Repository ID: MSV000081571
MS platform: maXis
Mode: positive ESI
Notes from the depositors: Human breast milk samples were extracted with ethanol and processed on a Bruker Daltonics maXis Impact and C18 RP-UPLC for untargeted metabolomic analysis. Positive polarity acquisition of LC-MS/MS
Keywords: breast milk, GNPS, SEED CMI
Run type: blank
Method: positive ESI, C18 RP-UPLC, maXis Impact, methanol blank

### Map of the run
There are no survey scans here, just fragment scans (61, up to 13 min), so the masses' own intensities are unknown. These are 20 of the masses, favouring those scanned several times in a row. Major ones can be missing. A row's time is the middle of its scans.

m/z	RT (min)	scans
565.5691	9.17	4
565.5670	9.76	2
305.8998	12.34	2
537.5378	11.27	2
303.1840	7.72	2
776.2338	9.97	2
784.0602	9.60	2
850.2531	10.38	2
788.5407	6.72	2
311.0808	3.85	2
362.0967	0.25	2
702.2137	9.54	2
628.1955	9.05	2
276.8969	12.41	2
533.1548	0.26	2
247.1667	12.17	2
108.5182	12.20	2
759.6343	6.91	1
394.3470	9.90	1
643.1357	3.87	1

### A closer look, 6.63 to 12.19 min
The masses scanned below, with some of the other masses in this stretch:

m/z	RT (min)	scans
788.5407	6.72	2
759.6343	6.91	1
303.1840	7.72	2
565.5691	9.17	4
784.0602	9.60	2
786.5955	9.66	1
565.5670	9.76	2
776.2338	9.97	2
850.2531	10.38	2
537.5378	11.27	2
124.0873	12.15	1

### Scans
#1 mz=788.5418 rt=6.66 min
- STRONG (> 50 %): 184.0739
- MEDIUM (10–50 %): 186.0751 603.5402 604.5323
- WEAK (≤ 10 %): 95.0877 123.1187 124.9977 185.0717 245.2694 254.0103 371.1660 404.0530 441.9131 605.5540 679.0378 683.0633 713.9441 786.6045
Likely formula C42H78NO10P ([M+H]+, ion C42H79NO10P+). (p = 0.95). Likely class: Glycerophospholipids.
Peak formulas, by exact mass:
  184.0739 C5H15NO4P+
  186.0751 C8H12NO4+
  604.5323 C38H70NO4+

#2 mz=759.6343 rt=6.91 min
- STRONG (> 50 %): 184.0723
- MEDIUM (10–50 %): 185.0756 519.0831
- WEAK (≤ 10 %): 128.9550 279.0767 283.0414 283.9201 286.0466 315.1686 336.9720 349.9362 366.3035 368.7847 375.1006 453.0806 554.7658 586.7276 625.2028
[M+H]+ of SM 38:1;O2, C43H87N2O6P (rule-based lipid annotation). Only the total of carbons and double bonds is known.
Peak formulas, by exact mass:
  184.0723 C5H15NO4P+

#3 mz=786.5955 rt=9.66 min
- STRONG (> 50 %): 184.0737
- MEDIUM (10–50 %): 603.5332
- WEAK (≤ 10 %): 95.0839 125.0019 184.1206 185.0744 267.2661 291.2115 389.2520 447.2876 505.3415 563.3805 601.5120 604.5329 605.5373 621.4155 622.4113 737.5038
Ion formula C44H85NO8P+; adduct and structure open. (p = 0.98). Likely class: Glycerophospholipids.
Peak formulas, by exact mass:
  184.0737 C5H15NO4P+
  603.5332 C39H71O4+

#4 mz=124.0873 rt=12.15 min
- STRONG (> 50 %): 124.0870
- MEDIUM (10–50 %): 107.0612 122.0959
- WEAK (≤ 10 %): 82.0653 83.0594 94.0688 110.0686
Likely formula C6H9N3 ([M+H]+, ion C6H10N3+). (p = 0.94).
Structure candidates for C6H9N3 [M+H]+, most likely first:
  2-amino-4,6-dimethylpyrimidine, Cc1cc(C)nc(N)n1, p=40%
  benzene-1,3,5-triamine, Nc1cc(N)cc(N)c1, p=4%
  none of these, p=56%
Peak formulas, by exact mass:
  82.0653 C5H8N+
  83.0594 C4H7N2+
  107.0612 C6H7N2+
  124.0870 C6H10N3+ precursor

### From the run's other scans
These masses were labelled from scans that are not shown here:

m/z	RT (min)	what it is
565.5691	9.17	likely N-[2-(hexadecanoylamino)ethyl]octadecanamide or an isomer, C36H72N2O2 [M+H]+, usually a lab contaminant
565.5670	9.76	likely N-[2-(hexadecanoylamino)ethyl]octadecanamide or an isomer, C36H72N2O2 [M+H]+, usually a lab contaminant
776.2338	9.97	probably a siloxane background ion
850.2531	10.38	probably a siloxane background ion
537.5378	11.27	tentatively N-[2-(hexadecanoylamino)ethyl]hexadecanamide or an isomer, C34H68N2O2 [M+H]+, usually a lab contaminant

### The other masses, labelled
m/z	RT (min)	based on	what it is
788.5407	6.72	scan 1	probably C42H78NO10P [M+H]+
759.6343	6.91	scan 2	SM 38:1;O2, C43H87N2O6P [M+H]+
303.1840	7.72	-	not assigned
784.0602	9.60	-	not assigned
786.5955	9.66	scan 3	C44H85NO8P+
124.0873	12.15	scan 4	probably C6H9N3 [M+H]+